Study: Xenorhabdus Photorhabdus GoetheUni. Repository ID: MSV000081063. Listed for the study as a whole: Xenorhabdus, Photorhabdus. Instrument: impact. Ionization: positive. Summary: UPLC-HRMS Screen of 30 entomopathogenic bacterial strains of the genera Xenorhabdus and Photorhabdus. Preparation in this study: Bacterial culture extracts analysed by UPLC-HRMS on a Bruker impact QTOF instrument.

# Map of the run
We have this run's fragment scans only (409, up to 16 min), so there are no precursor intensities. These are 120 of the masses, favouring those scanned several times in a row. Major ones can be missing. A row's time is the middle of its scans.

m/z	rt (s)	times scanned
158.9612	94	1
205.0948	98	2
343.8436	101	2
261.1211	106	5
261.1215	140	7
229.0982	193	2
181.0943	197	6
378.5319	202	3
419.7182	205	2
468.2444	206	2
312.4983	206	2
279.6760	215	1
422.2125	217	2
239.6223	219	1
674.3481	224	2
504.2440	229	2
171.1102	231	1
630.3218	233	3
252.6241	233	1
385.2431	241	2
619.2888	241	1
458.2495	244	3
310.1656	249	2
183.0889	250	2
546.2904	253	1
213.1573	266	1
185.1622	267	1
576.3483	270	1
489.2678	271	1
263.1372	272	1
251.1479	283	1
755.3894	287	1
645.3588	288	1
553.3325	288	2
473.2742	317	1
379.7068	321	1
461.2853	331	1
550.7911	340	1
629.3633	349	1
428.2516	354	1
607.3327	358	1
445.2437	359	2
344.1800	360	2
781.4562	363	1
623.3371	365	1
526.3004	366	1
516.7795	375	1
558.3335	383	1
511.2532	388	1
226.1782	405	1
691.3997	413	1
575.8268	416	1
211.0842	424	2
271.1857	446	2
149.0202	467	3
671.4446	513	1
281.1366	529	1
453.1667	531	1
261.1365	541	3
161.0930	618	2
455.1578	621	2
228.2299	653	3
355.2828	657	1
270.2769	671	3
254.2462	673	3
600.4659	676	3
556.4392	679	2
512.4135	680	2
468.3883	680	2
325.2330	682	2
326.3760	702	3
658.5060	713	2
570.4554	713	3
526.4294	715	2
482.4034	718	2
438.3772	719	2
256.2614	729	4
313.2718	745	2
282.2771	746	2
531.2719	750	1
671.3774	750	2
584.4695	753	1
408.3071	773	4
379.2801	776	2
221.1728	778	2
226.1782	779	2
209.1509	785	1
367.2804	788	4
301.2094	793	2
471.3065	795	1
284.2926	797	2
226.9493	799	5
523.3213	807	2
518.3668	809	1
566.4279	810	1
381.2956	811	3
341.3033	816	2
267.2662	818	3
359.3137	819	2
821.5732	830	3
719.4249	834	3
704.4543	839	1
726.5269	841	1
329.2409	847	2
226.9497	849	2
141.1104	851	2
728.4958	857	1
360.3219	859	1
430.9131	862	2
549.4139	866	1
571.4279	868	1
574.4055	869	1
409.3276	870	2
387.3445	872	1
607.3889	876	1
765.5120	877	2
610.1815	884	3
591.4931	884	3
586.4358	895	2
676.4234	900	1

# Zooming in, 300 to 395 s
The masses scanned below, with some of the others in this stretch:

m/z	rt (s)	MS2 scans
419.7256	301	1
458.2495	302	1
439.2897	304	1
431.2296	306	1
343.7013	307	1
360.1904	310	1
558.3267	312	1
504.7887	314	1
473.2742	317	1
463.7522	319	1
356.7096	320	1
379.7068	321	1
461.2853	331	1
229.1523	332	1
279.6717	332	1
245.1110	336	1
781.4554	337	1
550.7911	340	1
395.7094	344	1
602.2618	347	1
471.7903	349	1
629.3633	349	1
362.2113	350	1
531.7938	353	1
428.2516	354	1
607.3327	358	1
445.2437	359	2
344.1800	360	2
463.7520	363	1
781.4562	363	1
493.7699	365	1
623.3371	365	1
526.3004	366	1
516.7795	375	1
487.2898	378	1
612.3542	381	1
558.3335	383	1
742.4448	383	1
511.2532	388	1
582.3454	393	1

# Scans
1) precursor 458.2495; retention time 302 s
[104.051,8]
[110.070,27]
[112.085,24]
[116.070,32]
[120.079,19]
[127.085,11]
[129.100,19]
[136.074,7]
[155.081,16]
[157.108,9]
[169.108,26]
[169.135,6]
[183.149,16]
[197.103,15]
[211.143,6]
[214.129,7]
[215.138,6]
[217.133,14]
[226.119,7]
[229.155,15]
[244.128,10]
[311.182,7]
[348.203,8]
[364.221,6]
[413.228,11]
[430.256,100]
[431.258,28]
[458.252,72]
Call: Best ion formula, uncertain: C22H32N7O4+. A better scan would help confirm this. (p = 0.70).
Peak formulas, by exact mass: 110.070 C5H8N3+; 112.085 C5H10N3+; 116.070 C5H10NO2+; 120.079 C8H10N+; 127.085 C6H11N2O+; 129.100 C6H13N2O+; 136.074 C8H10NO+; 155.081 C7H11N2O2+; 183.149 C10H19N2O+; 211.143 C11H19N2O2+; 215.138 C10H19N2O3+; 217.133 C13H17N2O+; 413.228 C21H29N6O3+ (loss of CH3NO); 430.256 C21H32N7O3+ (loss of CO); 458.252 C22H32N7O4+ precursor

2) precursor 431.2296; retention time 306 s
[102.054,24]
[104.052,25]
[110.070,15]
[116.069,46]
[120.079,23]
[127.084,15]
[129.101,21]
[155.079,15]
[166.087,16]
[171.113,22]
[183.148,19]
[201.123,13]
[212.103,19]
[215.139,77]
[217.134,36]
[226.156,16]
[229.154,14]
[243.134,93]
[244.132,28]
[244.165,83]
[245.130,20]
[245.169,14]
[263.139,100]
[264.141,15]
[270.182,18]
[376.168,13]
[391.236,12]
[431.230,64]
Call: Low-mass fragments fit 116.069 C5H10NO2+, 102.054 C4H8NO2+. No confident formula. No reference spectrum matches.

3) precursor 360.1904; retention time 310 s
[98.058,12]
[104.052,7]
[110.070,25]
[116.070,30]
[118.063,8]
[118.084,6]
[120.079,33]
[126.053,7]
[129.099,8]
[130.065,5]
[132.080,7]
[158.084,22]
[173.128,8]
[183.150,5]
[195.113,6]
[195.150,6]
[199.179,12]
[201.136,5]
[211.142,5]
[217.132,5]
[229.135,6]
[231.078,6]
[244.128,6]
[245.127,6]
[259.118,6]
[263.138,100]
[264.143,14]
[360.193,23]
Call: Best ion formula, uncertain: C19H26N3O4+. (p = 0.58).
Peak formulas, by exact mass: 98.058 C5H8NO+; 110.070 C5H8N3+; 116.070 C5H10NO2+; 118.063 C8H8N+; 118.084 C5H12NO2+; 120.079 C8H10N+; 126.053 C6H8NO2+; 130.065 C9H8N+; 132.080 C9H10N+; 173.128 C8H17N2O2+; 195.113 C15H15+; 201.136 C13H17N2+; 211.142 C11H19N2O2+; 217.132 C13H17N2O+; 231.078 C17H11O+; 244.128 C10H18N3O4+; 245.127 C14H17N2O2+; 263.138 C14H19N2O3+ (loss of C5H7NO)

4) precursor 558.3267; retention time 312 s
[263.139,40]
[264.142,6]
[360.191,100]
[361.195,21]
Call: [M+H]+ of C29H43N5O6; probably CC(C)C(N)C(=O)NC(C(=O)N1CCCC1C(=O)N1CCCC1C(=O)NC(Cc1ccccc1)C(=O)O)C(C)C or a near isomer. (p = 0.79). Likely class: Polypeptides.
Peak formulas, by exact mass: 360.191 C19H26N3O4+

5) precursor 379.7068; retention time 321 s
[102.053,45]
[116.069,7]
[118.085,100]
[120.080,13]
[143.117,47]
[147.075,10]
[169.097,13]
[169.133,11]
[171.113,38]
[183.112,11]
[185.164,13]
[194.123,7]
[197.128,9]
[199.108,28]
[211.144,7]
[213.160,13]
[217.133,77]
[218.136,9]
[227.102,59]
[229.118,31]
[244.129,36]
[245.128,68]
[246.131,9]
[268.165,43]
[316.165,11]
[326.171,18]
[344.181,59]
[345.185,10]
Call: Low-mass fragments fit 118.085 C5H12NO2+, 116.069 C5H10NO2+, 102.053 C4H8NO2+. No confident formula. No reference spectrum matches.

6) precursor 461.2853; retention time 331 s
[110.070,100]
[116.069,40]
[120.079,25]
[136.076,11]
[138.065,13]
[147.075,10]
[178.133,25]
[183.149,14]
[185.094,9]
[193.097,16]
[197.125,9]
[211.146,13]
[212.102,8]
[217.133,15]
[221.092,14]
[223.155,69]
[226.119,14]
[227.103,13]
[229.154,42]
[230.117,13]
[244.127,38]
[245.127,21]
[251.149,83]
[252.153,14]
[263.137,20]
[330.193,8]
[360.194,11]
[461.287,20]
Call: Low-mass fragments fit 116.069 C5H10NO2+. No confident formula. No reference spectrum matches.

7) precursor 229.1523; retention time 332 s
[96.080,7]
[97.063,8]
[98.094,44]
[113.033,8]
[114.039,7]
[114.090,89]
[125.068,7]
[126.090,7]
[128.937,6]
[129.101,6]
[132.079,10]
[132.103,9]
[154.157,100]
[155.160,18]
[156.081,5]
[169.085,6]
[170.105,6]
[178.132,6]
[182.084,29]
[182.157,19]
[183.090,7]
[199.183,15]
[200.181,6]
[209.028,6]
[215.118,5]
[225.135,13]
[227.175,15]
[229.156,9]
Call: Best ion formula, uncertain: C11H21N2O3+. A better scan would help confirm this. (p = 0.88).
Peak formulas, by exact mass: 96.080 C6H10N+; 97.063 C6H9O+; 98.094 C6H12N+; 113.033 C4H5N2O2+; 114.090 C6H12NO+; 126.090 C7H12NO+; 129.101 C6H13N2O+; 132.079 C9H10N+; 154.157 C10H20N+ (loss of CHNO3); 169.085 C9H13O3+ (loss of C2H8N2)

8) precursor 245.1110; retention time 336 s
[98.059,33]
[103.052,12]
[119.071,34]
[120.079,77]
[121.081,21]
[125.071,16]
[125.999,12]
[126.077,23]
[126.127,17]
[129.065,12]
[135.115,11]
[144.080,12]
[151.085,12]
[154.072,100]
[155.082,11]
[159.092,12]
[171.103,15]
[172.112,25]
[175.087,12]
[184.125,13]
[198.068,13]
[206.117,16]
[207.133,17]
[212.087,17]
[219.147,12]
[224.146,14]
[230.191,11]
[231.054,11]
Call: No confident formula. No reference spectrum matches.

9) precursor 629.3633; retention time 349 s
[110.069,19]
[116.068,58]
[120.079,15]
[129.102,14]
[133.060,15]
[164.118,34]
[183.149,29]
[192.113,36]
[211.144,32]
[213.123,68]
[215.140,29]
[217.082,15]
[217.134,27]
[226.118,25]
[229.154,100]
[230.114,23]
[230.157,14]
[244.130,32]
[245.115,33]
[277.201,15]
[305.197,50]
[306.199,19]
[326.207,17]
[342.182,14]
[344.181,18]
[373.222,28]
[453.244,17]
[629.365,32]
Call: Tentatively CCC(C)C(NC(=O)C1CCCN1C(=O)C(Cc1ccccc1)NC(=O)C1CCCN1C(=O)CN)C(=O)NC(C(=O)O)C(C)C or a related isomer (C32H48N6O7, [M+H]+). (p = 0.51). Likely class: Polypeptides. A better scan would help confirm this.
Peak formulas, by exact mass: 110.069 C5H8N3+; 116.068 C5H10NO2+; 120.079 C8H10N+; 129.102 C6H13N2O+; 133.060 C4H9N2O3+; 183.149 C10H19N2O+; 215.140 C15H19O+; 217.134 C13H17N2O+; 230.114 C14H16NO2+; 629.365 C32H49N6O7+ precursor
Ranked candidates for C32H48N6O7 [M+H]+: CCC(C)C(NC(=O)C1CCCN1C(=O)C(Cc1ccccc1)NC(=O)C1CCCN1C(=O)CN)C(=O)NC(C(=O)O)C(C)C 34%; CC(C)CC(NC(=O)C1CCCN1C(=O)C(Cc1ccccc1)NC(=O)C1CCCN1C(=O)CN)C(=O)NC(C(=O)O)C(C)C (in silico) 6%; something else 60%

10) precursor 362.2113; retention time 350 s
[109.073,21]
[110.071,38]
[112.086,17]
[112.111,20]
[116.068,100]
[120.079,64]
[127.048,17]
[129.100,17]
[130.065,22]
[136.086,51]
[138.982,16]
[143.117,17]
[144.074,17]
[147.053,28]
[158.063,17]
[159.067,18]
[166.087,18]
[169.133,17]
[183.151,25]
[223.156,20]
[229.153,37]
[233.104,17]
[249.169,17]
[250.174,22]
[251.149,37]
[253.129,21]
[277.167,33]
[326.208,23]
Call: Low-mass fragments fit 116.068 C5H10NO2+, 112.111 C7H14N+. No confident formula. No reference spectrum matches.

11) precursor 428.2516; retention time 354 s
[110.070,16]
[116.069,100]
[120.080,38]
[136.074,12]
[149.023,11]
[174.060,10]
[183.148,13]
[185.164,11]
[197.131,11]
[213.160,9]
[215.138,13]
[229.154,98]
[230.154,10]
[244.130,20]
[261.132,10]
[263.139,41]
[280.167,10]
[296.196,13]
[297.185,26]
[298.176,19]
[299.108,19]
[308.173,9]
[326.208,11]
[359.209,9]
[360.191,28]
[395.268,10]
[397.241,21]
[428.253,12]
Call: Best ion formula, uncertain: C19H34N5O6+. The call may need more than this one scan. (p = 0.61).
Peak formulas, by exact mass: 110.070 C5H8N3+; 116.069 C5H10NO2+; 120.080 C8H10N+; 136.074 C8H10NO+; 149.023 C8H5O3+; 183.148 C10H19N2O+; 185.164 C10H21N2O+; 197.131 C15H17+; 215.138 C10H19N2O3+; 230.154 C15H20NO+; 261.132 C12H21O6+; 296.196 C15H26N3O3+; 326.208 C16H28N3O4+

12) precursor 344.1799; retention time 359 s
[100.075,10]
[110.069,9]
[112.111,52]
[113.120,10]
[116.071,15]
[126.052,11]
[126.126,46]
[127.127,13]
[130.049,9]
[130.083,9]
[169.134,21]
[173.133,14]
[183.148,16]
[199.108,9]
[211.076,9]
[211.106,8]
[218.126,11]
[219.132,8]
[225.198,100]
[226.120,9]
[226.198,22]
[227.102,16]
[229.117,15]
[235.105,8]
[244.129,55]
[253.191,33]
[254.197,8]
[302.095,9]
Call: Best ion formula, uncertain: C15H26N3O6+. The call may need more than this one scan. (p = 0.69).
Peak formulas, by exact mass: 100.075 C5H10NO+; 110.069 C5H8N3+; 112.111 C7H14N+; 116.071 C5H10NO2+; 126.052 C6H8NO2+; 126.126 C8H16N+; 130.049 C5H8NO3+; 130.083 C6H12NO2+; 169.134 C9H17N2O+; 173.133 C13H17+; 183.148 C10H19N2O+; 211.106 C10H15N2O3+; 218.126 C12H16N3O+; 219.132 C9H19N2O4+; 227.102 C10H15N2O4+; 229.117 C10H17N2O4+; 235.105 C12H15N2O3+; 244.129 C10H18N3O4+; 253.191 C14H25N2O2+ (loss of CHNO4)
Ranked candidates for C15H25N3O6 [M+H]+: Val-Glu-Pro, CC(C)C(N)C(=O)NC(CCC(=O)O)C(=O)N1CCCC1C(=O)O 40%; Glu-Val-Pro, CC(C)C(NC(=O)C(N)CCC(=O)O)C(=O)N1CCCC1C(=O)O 4%; something else 56%

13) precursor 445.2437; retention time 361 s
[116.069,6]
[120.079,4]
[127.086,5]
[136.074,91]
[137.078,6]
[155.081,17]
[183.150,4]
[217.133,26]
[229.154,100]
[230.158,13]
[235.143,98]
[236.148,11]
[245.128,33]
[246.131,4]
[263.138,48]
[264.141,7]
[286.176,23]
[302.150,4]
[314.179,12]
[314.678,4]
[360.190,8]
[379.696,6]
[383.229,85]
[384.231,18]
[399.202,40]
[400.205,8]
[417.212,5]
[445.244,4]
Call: Neutral losses: C2H6O to 399.202. Low-mass fragments fit 116.069 C5H10NO2+. No confident formula. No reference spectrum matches.

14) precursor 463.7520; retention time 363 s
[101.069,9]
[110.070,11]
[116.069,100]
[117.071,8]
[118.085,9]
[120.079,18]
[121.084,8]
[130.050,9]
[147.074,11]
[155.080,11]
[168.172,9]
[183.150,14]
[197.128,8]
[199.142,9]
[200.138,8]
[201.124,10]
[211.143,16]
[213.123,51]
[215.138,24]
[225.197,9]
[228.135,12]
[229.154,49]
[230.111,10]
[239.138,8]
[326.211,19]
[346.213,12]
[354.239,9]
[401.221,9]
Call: Low-mass fragments fit 168.172 C11H22N+, 118.085 C5H12NO2+, 116.069 C5H10NO2+, 101.069 C4H9N2O+. No confident formula. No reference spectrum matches.

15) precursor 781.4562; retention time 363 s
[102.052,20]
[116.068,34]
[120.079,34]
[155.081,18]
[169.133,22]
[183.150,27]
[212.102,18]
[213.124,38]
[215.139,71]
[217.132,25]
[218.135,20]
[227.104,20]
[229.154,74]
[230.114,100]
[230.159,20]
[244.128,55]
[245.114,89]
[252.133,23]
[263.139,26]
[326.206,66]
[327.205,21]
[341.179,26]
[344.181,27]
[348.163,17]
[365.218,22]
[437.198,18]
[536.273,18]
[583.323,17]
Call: Low-mass fragments fit 116.068 C5H10NO2+, 102.052 C4H8NO2+. No confident formula. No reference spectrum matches.

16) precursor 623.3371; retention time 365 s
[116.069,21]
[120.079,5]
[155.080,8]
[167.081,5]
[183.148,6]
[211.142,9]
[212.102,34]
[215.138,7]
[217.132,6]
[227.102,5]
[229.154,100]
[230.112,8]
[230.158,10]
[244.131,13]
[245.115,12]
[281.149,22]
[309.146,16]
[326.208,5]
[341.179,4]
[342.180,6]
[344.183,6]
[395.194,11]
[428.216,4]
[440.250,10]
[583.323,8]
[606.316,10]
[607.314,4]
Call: Likely formula C29H46N6O9 ([M+H]+, ion C29H47N6O9+). A better scan would help confirm this. (p = 0.74).
Peak formulas, by exact mass: 116.069 C5H10NO2+; 120.079 C8H10N+; 155.080 C7H11N2O2+; 167.081 C8H11N2O2+; 183.148 C10H19N2O+; 211.142 C11H19N2O2+; 212.102 C9H14N3O3+; 215.138 C10H19N2O3+; 217.132 C13H17N2O+; 230.112 C9H16N3O4+; 244.131 C15H18NO2+; 344.183 C20H26NO4+; 583.323 C28H47N4O9+ (loss of CN2)

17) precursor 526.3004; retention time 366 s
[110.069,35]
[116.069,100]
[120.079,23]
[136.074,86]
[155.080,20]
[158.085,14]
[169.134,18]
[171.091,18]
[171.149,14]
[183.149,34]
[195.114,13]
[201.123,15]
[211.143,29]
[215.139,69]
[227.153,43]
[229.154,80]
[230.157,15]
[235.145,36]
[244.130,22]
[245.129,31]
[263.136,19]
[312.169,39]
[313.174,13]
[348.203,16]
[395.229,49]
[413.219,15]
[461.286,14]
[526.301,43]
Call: Low-mass fragments fit 169.134 C9H17N2O+, 116.069 C5H10NO2+. No confident formula. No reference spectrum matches.

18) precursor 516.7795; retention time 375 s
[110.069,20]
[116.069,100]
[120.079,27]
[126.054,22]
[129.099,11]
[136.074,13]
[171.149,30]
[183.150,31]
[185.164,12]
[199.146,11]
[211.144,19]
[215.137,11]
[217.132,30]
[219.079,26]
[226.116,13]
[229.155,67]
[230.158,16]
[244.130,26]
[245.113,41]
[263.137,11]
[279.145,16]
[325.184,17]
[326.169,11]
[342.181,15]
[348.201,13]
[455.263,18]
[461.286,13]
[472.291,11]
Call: Low-mass fragments fit 171.149 C9H19N2O+, 116.069 C5H10NO2+. No confident formula. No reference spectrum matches.

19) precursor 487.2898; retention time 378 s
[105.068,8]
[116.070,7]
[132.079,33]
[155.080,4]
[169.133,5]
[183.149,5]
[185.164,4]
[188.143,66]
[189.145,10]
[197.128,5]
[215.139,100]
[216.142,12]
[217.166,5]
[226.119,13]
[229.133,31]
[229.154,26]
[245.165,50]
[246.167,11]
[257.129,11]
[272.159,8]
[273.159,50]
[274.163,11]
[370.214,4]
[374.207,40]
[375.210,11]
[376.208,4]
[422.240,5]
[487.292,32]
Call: Likely formula C26H38N4O5 ([M+H]+, ion C26H39N4O5+). (p = 0.76).
Peak formulas, by exact mass: 105.068 C8H9+; 116.070 C5H10NO2+; 132.079 C9H10N+; 155.080 C7H11N2O2+; 169.133 C9H17N2O+; 183.149 C10H19N2O+; 185.164 C10H21N2O+; 188.143 C13H18N+; 197.128 C10H17N2O2+; 229.133 C14H17N2O+; 229.154 C11H21N2O3+; 245.165 C15H21N2O+; 257.129 C20H17+; 273.159 C16H21N2O2+; 376.208 C21H30NO5+; 422.240 C25H32N3O3+; 487.292 C26H39N4O5+ precursor

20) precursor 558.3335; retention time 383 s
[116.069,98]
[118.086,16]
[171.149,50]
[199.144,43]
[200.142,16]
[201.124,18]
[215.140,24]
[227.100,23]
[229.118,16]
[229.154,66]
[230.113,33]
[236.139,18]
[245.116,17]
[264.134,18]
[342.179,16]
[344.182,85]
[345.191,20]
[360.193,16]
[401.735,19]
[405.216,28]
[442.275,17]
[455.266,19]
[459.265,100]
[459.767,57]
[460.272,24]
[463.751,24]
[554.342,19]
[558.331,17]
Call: Low-mass fragments fit 118.086 C5H12NO2+, 116.069 C5H10NO2+. No confident formula. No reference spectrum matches.

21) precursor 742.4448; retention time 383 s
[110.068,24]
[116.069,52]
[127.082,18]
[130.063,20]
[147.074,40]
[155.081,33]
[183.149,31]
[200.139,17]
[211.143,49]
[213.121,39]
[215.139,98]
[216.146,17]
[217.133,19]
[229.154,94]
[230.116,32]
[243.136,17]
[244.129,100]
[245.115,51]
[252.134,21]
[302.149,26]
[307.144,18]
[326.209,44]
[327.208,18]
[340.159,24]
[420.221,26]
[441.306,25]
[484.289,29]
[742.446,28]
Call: Best ion formula, uncertain: C38H60N7O8+. The call may need more than this one scan. (p = 0.57).
Peak formulas, by exact mass: 110.068 C5H8N3+; 116.069 C5H10NO2+; 130.063 C9H8N+; 147.074 C5H11N2O3+; 155.081 C7H11N2O2+; 183.149 C10H19N2O+; 211.143 C11H19N2O2+; 213.121 C10H17N2O3+; 217.133 C13H17N2O+; 230.116 C14H16NO2+; 742.446 C38H60N7O8+ precursor
Ranked candidates for C38H59N7O8 [M+H]+: CCC(C)C(NC(=O)C(NC(=O)C1CCCN1C(=O)C(Cc1ccccc1)NC(=O)C1CCCN1C(=O)CN)C(C)CC)C(=O)NC(C(=O)O)C(C)C 13%; CCC(C)C(NC(=O)C1CCCN1C(=O)C(Cc1ccccc1)NC(=O)C1CCCN1C(=O)CN)C(=O)NC(CC(C)C)C(=O)NC(C(=O)O)C(C)C 7%; something else 80%

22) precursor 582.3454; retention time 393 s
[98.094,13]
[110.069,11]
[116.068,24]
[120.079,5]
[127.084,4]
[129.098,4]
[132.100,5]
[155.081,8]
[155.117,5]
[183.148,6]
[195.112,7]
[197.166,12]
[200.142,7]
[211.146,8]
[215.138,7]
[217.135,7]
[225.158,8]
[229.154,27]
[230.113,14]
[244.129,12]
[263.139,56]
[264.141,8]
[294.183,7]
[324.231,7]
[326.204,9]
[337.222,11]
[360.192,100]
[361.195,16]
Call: Low-mass fragments fit 116.068 C5H10NO2+, 98.094 C6H12N+. No confident formula. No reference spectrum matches.

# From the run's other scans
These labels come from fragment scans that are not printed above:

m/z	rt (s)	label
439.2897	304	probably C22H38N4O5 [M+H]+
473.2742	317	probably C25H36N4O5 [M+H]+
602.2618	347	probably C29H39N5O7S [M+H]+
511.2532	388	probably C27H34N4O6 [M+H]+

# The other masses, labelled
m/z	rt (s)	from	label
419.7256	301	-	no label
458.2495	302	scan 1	tentatively C22H32N7O4+
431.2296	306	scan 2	no label
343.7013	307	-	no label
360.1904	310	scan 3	tentatively C19H26N3O4+
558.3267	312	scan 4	likely CC(C)C(N)C(=O)NC(C(=O)N1CCCC1C(=O)N1CCCC1C(=O)NC(Cc1ccccc1)C(=O)O)C(C)C or an isomer, C29H43N5O6 [M+H]+
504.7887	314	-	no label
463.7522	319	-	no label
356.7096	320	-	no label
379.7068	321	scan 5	no label
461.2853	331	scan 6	no label
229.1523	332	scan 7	tentatively C11H21N2O3+
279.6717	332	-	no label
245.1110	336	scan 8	no label
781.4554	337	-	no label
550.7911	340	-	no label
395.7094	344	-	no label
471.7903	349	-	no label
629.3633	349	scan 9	tentatively CCC(C)C(NC(=O)C1CCCN1C(=O)C(Cc1ccccc1)NC(=O)C1CCCN1C(=O)CN)C(=O)NC(C(=O)O)C(C)C or an isomer, C32H48N6O7 [M+H]+
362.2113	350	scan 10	no label
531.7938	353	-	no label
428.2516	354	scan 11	tentatively C19H34N5O6+
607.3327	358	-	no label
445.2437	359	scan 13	no label
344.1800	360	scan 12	tentatively C15H26N3O6+
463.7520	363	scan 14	no label
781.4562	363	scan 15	no label
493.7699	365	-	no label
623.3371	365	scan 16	probably C29H46N6O9 [M+H]+
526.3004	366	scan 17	no label
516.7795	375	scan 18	no label
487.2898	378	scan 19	probably C26H38N4O5 [M+H]+
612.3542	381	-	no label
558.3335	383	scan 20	no label
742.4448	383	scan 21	tentatively C38H60N7O8+
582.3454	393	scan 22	no label